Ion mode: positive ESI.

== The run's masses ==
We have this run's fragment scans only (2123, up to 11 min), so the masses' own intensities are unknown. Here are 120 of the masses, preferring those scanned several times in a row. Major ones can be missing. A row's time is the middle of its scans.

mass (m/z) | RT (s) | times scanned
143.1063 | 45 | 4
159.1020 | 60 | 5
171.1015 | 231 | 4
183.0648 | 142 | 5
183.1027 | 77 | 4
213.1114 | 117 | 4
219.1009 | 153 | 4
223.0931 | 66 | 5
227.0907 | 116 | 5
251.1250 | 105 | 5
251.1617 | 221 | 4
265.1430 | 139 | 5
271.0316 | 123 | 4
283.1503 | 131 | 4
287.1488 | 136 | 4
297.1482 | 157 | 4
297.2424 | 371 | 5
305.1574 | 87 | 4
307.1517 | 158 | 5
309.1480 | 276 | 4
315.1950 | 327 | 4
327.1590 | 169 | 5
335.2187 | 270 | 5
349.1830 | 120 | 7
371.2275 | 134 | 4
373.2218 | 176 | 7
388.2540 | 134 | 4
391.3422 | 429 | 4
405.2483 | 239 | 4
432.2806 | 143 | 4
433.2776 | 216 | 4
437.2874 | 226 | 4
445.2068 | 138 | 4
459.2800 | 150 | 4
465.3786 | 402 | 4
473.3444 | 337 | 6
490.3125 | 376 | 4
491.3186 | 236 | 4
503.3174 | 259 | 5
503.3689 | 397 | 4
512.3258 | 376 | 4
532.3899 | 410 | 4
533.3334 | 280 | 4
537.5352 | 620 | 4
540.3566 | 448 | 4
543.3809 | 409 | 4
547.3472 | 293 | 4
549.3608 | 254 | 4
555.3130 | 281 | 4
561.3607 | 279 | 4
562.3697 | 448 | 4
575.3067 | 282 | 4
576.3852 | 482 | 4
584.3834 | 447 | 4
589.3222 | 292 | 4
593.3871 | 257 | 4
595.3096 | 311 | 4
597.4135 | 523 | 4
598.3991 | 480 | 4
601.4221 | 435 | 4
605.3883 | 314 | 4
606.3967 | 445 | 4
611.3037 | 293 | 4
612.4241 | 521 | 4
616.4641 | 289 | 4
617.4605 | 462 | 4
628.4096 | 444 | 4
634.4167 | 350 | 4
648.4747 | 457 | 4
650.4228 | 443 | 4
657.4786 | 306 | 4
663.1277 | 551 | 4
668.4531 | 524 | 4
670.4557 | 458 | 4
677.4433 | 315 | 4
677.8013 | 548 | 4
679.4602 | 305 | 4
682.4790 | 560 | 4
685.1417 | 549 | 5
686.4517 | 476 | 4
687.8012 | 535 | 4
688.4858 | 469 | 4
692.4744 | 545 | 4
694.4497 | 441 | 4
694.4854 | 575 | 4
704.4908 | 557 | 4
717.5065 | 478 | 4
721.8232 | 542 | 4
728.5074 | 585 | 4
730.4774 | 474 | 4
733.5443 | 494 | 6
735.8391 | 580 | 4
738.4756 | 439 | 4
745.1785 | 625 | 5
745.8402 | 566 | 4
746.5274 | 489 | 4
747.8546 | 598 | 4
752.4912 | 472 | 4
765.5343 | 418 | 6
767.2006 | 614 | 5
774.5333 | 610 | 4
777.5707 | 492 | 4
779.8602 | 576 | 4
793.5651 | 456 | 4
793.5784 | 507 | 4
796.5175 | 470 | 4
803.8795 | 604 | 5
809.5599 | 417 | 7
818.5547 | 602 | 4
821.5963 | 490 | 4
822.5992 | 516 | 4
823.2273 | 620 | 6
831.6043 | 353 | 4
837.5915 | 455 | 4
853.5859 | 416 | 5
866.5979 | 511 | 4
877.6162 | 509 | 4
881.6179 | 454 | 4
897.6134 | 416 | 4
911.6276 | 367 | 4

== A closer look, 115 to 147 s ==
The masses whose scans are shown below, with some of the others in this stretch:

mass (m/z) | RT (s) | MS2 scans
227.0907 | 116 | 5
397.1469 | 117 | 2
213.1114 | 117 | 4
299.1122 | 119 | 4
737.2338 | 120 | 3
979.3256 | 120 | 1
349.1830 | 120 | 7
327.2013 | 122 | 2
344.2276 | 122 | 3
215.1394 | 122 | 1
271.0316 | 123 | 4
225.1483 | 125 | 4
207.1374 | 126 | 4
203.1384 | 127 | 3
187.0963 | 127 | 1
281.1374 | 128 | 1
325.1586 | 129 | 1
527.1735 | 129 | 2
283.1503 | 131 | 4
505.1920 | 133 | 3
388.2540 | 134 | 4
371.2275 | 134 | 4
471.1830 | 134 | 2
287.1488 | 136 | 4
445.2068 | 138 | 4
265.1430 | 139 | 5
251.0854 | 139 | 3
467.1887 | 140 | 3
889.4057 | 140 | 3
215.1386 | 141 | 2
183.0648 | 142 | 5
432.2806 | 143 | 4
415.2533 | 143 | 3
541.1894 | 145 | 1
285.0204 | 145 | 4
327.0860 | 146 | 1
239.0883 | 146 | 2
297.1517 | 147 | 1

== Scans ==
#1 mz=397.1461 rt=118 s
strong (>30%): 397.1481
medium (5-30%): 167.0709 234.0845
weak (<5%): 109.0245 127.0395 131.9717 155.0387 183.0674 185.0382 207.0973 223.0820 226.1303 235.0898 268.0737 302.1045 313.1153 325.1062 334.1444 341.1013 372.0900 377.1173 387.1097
Ion formula probably C17H26NaO9+. This scan alone may not settle the call.

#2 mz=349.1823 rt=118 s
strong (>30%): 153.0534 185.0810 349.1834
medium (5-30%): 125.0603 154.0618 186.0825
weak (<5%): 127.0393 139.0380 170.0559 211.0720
[M+Na]+ of C14H30O8; a weak lead is heptaethylene glycol, OCCOCCOCCOCCOCCOCCOCCO or something close to it. Another ion of the same compound would help confirm this.
Peaks: 349.1834 C14H30NaO8+ (precursor); 185.0810 C9H13O4+; 154.0618 C8H10O3+•; 153.0534 C8H9O3+; 125.0603 C7H9O2+

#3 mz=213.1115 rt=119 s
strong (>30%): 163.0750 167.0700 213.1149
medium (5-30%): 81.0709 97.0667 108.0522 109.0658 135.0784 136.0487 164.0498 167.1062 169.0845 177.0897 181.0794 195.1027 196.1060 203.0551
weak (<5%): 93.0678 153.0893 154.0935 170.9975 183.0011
Likely formula C11H16O4 ([M+H]+, ion C11H17O4+).
Structure candidates for C11H16O4 [M+H]+, most likely first: 20% 4-(3-hydroxypropyl)-2,6-dimethoxyphenol, COc1cc(CCCO)cc(OC)c1O; 6% COC(=O)C1C(=O)CC2(C)CCC1(C)O2; 4% Xylapyrone C, COc1cc(CCCCCO)oc(=O)c1; 70% not listed
Peaks: 167.1062 C10H15O2+ (CH2O2 lost); 167.0700 C9H11O3+ (C2H6O lost); 163.0750 C10H11O2+

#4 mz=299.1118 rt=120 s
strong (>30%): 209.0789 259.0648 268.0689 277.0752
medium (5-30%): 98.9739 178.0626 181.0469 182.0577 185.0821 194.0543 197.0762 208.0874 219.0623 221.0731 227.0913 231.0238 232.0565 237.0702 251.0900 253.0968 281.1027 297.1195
Ion formula probably C14H19O7+. Another ion of the same compound would help confirm this. Some main peaks are unassigned, so the spectrum may be mixed.

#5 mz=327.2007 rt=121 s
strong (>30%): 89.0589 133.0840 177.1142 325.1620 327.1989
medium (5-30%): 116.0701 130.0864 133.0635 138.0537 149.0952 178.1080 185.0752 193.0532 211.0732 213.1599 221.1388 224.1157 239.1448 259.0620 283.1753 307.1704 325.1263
Comes out with scan 2, and the two masses fit one molecule, C14H30O8, as [M+Na]+ there and [M+H]+ here. So this ion is probably C14H31O8+.

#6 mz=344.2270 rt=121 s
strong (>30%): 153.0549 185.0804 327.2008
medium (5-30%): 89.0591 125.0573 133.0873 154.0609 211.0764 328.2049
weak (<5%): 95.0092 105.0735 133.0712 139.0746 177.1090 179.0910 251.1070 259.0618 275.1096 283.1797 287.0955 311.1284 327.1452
Comes out with scan 2, and the two masses fit one molecule, C14H30O8, as [M+Na]+ there and [M+NH4]+ here. [M+NH4]+ of C14H30O8; best candidate, uncertain: heptaethylene glycol, OCCOCCOCCOCCOCCOCCOCCO. This scan alone may not settle the call.
Structure candidates for C14H30O8 [M+NH4]+, most likely first: 54% heptaethylene glycol, OCCOCCOCCOCCOCCOCCOCCO; 46% not listed
Peaks: 327.2008 C14H31O8+ (NH3 lost); 185.0804 C9H13O4+; 153.0549 C8H9O3+; 89.0591 C4H9O2+

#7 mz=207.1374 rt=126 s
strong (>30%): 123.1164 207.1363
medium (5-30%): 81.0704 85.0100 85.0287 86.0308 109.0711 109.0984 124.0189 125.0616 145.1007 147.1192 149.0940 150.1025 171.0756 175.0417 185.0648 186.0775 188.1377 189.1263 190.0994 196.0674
The ion is C13H19O2+.

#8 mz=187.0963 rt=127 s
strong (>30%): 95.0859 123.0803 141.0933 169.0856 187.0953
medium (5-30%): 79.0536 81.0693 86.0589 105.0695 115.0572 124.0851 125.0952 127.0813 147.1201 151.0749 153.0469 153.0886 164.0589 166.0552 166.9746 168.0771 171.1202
Likely formula C9H14O4 ([M+H]+, ion C9H15O4+).
Peaks: 187.0953 C9H15O4+ (precursor); 169.0856 C9H13O3+ (H2O lost); 151.0749 C9H11O2+ (2 H2O lost); 125.0952 C8H13O+ (CH2O3 lost); 123.0803 C8H11O+ (CH2O2 + H2O lost); 105.0695 C8H9+; 95.0859 C7H11+ (C2H4O4 lost); 81.0693 C6H9+ (C3H6O4 lost); 79.0536 C6H7+ (C3H8O4 lost)

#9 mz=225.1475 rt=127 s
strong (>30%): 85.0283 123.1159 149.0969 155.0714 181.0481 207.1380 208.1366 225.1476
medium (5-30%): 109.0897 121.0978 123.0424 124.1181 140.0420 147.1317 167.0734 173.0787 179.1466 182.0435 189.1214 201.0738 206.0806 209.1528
The ion is C13H21O3+. This scan alone may not settle the call.

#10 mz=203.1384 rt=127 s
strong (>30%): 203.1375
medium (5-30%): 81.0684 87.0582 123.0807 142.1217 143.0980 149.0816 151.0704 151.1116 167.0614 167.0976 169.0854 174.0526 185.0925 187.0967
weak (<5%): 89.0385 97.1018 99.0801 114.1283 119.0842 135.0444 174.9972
The ion is C9H19N2O3+. This scan alone may not settle the call.

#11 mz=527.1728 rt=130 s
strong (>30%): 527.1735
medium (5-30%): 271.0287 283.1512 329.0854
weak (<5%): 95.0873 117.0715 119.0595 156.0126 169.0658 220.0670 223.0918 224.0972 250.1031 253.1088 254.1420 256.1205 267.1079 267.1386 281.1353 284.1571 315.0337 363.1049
Small ions: 119.0595 C7H7N2+.

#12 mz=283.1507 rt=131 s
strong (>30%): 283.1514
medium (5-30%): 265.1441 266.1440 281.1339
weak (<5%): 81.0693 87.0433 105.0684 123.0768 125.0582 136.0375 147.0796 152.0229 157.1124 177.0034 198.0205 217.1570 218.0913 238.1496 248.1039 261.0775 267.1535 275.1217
Ion formula probably C13H24NaO5+. This scan alone may not settle the call.

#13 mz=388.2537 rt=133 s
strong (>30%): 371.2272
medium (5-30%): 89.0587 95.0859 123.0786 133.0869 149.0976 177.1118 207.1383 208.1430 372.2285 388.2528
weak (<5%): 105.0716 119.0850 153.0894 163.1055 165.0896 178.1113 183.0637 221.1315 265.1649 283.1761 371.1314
[M+NH4]+ of C16H34O9; best candidate, uncertain: Octaethylene glycol, OCCOCCOCCOCCOCCOCCOCCOCCO. This scan alone may not settle the call.
Structure candidates for C16H34O9 [M+NH4]+, most likely first: 56% Octaethylene glycol, OCCOCCOCCOCCOCCOCCOCCOCCO; 44% not listed
Peaks: 388.2528 C16H38NO9+ (precursor); 371.2272 C16H35O9+ (NH3 lost); 207.1383 C13H19O2+; 177.1118 C8H17O4+; 119.0850 C9H11+; 95.0859 C7H11+; 89.0587 C4H9O2+

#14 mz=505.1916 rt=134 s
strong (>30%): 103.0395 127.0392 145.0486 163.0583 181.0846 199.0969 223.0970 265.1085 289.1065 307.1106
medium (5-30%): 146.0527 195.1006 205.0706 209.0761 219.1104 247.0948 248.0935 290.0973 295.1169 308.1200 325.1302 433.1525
Likely formula C22H32O13 ([M+H]+, ion C22H33O13+).
Peaks: 295.1169 C15H19O6+; 223.0970 C12H15O4+; 205.0706 C8H13O6+; 199.0969 C10H15O4+; 195.1006 C11H15O3+; 181.0846 C10H13O3+; 145.0486 C6H9O4+; 127.0392 C6H7O3+; 103.0395 C4H7O3+

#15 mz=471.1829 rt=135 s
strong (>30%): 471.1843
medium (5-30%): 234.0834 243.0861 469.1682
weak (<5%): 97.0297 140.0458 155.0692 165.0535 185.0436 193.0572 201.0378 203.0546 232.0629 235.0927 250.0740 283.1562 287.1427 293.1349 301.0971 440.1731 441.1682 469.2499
Ion formula probably C20H32NaO11+. Another ion of the same compound would help confirm this.

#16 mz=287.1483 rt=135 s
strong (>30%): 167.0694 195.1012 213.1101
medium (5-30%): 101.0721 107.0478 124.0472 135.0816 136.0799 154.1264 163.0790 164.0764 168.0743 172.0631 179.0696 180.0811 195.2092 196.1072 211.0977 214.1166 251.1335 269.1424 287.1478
Ion formula probably C14H23O6+. This scan alone may not settle the call.

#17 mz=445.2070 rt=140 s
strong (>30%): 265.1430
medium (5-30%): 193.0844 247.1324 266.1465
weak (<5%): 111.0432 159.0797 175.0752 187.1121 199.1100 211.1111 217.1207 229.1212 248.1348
[M+H]+ of C21H32O10; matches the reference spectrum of CC(C=CC1(O)C2(C)COC1(C)CC(OC1OC(CO)C(O)C(O)C1O)C2)=CC(=O)O. A positional isomer or stereoisomer could give the same spectrum. Compound class: Lipids and lipid-like molecules / Prenol lipids.
Peaks: 265.1430 C15H21O4+ (C6H12O6 lost); 247.1324 C15H19O3+ (C6H14O7 lost); 229.1212 C15H17O2+; 211.1111 C15H15O+; 187.1121 C13H15O+; 111.0432 C6H7O2+

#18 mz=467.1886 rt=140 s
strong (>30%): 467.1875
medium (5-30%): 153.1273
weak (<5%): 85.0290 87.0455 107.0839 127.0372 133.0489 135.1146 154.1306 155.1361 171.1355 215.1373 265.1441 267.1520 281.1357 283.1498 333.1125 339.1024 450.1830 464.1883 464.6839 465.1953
Comes out with scan 17, and together they fit one molecule, C21H32O10, as [M+H]+ there and [M+Na]+ here. So this ion is probably C21H32NaO10+.
Peaks: 467.1875 C21H32NaO10+ (precursor); 283.1498 C13H24NaO5+ (C8H8O5 lost); 281.1357 C13H22NaO5+ (C8H10O5 lost); 265.1441 C15H21O4+; 153.1273 C10H17O+; 133.0489 C5H9O4+; 127.0372 C4H8NaO3+; 85.0290 C4H5O2+

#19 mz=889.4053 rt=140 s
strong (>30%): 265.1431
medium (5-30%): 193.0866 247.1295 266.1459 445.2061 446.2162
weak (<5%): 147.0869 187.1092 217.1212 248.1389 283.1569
Comes out with scan 17, and together they fit one molecule, C21H32O10, as [M+H]+ there and [2M+H]+ here. That would make the ion C42H65O20+.
Peaks: 445.2061 C21H33O10+; 265.1431 C15H21O4+

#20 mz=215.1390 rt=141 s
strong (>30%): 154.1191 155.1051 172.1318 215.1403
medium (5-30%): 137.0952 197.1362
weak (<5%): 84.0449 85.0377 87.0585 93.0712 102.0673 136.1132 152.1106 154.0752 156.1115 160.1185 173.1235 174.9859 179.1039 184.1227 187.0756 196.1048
Precursor loses HNCO to 172.1318. Small ions: 84.0449 C4H6NO+.

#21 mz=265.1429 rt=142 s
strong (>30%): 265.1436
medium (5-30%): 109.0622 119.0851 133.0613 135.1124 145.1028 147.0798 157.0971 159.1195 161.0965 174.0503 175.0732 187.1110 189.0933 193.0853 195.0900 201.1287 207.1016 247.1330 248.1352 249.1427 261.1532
The ion is C15H21O4+.

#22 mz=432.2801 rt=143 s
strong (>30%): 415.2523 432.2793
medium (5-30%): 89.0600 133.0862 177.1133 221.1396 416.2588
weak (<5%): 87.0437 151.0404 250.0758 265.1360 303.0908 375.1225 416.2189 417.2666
Ion formula probably C18H42NO10+. Another ion of the same compound would help confirm this.
Peaks: 432.2793 C18H42NO10+ (precursor); 415.2523 C18H39O10+ (NH3 lost); 133.0862 C6H13O3+; 89.0600 C4H9O2+

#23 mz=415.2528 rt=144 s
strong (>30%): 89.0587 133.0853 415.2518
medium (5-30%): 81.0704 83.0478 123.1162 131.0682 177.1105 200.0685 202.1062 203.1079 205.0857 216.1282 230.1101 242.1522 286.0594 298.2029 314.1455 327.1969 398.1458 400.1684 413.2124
[M+H]+ of C18H38O10, probably Nonaethylene glycol, OCCOCCOCCOCCOCCOCCOCCOCCOCCO.
Structure candidates for C18H38O10 [M+H]+, most likely first: 81% Nonaethylene glycol, OCCOCCOCCOCCOCCOCCOCCOCCOCCO; 5% OCCOCCOCCOCC(COCCO)COCCOCCOCCO; 4% COCOCOCCCOCOCCCOCOCCCOCCOCCO; 10% not listed
Peaks: 415.2518 C18H39O10+ (precursor); 205.0857 C12H13O3+; 133.0853 C6H13O3+ (*CCOCCOCCO); 123.1162 C9H15+; 89.0587 C4H9O2+ (*CCOCCO); 81.0704 C6H9+

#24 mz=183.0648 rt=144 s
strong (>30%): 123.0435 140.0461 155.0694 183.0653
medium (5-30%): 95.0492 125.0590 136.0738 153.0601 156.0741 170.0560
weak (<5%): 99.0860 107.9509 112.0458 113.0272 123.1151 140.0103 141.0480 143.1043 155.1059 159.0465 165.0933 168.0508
[M+H]+ of C9H10O4; best candidate, uncertain: Syringaldehyde, COc1cc(C=O)cc(OC)c1O. Class: Phenols.
Structure candidates for C9H10O4 [M+H]+, most likely first: 69% Syringaldehyde, COc1cc(C=O)cc(OC)c1O; 31% not listed
Peaks: 183.0653 C9H11O4+ (precursor); 155.0694 C8H11O3+ (CO lost); 140.0461 C7H8O3+•; 125.0590 C7H9O2+ (C2H2O2 lost); 123.0435 C7H7O2+ (C2H4O2 lost); 95.0492 C6H7O+ (C3H4O3 lost)

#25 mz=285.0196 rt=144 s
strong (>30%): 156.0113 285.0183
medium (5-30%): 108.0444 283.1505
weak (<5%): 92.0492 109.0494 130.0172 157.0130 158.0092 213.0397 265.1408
[M+H]+ of C10H9ClN4O2S; best candidate, uncertain: Sulfachloropyridazine, Nc1ccc(S(=O)(=O)Nc2ccc(Cl)nn2)cc1. Class: Benzene and substituted derivatives. This scan alone may not settle the call.
Structure candidates for C10H9ClN4O2S [M+H]+, most likely first: 52% Sulfachloropyridazine, Nc1ccc(S(=O)(=O)Nc2ccc(Cl)nn2)cc1; 34% Sulfaclozine, Nc1ccc(S(=O)(=O)Nc2cncc(Cl)n2)cc1; 3% sulfachlorpyrazine, Nc1ccc(S(=O)(=O)Nc2cnc(Cl)cn2)cc1; 11% not listed
Peaks: 285.0183 C10H10ClN4O2S+ (precursor); 156.0113 C6H6NO2S+ (C4H4ClN3 lost); 108.0444 C6H6NO+ (C4H4ClN3OS lost); 92.0492 C6H6N+ (C4H4ClN3O2S lost)

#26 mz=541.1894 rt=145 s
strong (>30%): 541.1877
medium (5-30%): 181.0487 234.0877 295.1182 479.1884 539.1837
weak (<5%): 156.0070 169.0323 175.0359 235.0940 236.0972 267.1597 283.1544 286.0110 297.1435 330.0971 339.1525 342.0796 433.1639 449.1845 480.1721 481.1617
Ion formula probably C23H34NaO13+. This scan alone may not settle the call.
Peaks: 541.1877 C23H34NaO13+ (precursor); 479.1884 C22H32NaO10+ (CH2O3 lost); 295.1182 C15H19O6+; 283.1544 C15H23O5+; 267.1597 C15H23O4+; 235.0940 C11H16NaO4+; 234.0877 C13H14O4+•; 181.0487 C9H9O4+; 175.0359 C8H8NaO3+

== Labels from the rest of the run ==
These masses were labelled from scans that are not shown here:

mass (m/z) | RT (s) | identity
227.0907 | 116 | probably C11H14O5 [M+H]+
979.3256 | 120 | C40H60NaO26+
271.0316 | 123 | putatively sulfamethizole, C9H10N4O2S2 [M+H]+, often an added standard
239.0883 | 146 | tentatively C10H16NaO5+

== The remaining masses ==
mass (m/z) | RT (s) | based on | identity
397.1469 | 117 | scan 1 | tentatively C17H26NaO9+
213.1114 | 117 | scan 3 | probably C11H16O4 [M+H]+
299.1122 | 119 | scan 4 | tentatively C14H19O7+ (the spectrum may be mixed)
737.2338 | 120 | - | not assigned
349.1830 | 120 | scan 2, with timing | probably [M+Na]+ of the molecule that gives 344.2276 (tentatively heptaethylene glycol), usually a lab contaminant
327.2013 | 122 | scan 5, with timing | probably [M+H]+ of the molecule that gives 344.2276 (tentatively heptaethylene glycol), usually a lab contaminant
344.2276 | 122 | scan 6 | tentatively heptaethylene glycol, C14H30O8 [M+NH4]+, usually a lab contaminant
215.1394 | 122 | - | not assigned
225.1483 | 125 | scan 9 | probably C13H21O3+
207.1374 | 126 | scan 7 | probably C13H19O2+
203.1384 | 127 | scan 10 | probably C9H19N2O3+
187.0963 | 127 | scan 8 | probably C9H14O4 [M+H]+
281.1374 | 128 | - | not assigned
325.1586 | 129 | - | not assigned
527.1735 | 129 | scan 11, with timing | probably [M+Na]+ of the molecule that gives 505.1920 (C22H32O13)
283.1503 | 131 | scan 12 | tentatively C13H24NaO5+
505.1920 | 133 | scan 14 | probably C22H32O13 [M+H]+
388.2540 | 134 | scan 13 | tentatively Octaethylene glycol, C16H34O9 [M+NH4]+, usually a lab contaminant
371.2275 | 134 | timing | probably [M+H]+ of the molecule that gives 388.2540 (tentatively Octaethylene glycol), usually a lab contaminant
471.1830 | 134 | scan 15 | tentatively C20H32NaO11+
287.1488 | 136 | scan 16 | tentatively C14H23O6+
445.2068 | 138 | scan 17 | putatively CC(C=CC1(O)C2(C)COC1(C)CC(OC1OC(CO)C(O)C(O)C1O)C2)=CC(=O)O or an isomer, C21H32O10 [M+H]+
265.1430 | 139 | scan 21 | probably C15H21O4+
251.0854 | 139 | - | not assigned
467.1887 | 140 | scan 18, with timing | probably [M+Na]+ of the molecule that gives 445.2068 (C21H32O10)
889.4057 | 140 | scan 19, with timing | probably [2M+H]+ of the molecule that gives 445.2068 (C21H32O10)
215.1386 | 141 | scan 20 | not assigned
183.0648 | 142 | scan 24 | tentatively Syringaldehyde, C9H10O4 [M+H]+
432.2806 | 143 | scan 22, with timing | probably [M+NH4]+ of the molecule that gives 415.2533 (likely Nonaethylene glycol), usually a lab contaminant
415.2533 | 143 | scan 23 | likely Nonaethylene glycol, C18H38O10 [M+H]+, usually a lab contaminant
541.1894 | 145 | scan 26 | tentatively C23H34NaO13+
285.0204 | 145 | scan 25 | tentatively Sulfachloropyridazine, C10H9ClN4O2S [M+H]+, often an added standard
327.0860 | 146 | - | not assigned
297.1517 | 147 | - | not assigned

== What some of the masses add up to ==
- At 122 s, 3 masses probably come from one molecule, tentatively heptaethylene glycol (C14H30O8), usually a lab contaminant: 344.2276 [M+NH4]+, 327.2013 [M+H]+ and 349.1830 [M+Na]+.
- At 133 s, 2 masses probably come from one molecule, C22H32O13: 505.1920 [M+H]+ and 527.1735 [M+Na]+.
- At 134 s, 2 masses probably come from one molecule, tentatively Octaethylene glycol (C16H34O9), usually a lab contaminant: 388.2540 [M+NH4]+ and 371.2275 [M+H]+.
- At 138 s, 3 masses probably come from one molecule, putatively CC(C=CC1(O)C2(C)COC1(C)CC(OC1OC(CO)C(O)C(O)C1O)C2)=CC(=O)O or an isomer (C21H32O10): 445.2068 [M+H]+, 467.1887 [M+Na]+ and 889.4057 [2M+H]+.
- At 143 s, 2 masses probably come from one molecule, likely Nonaethylene glycol (C18H38O10), usually a lab contaminant: 415.2533 [M+H]+ and 432.2806 [M+NH4]+.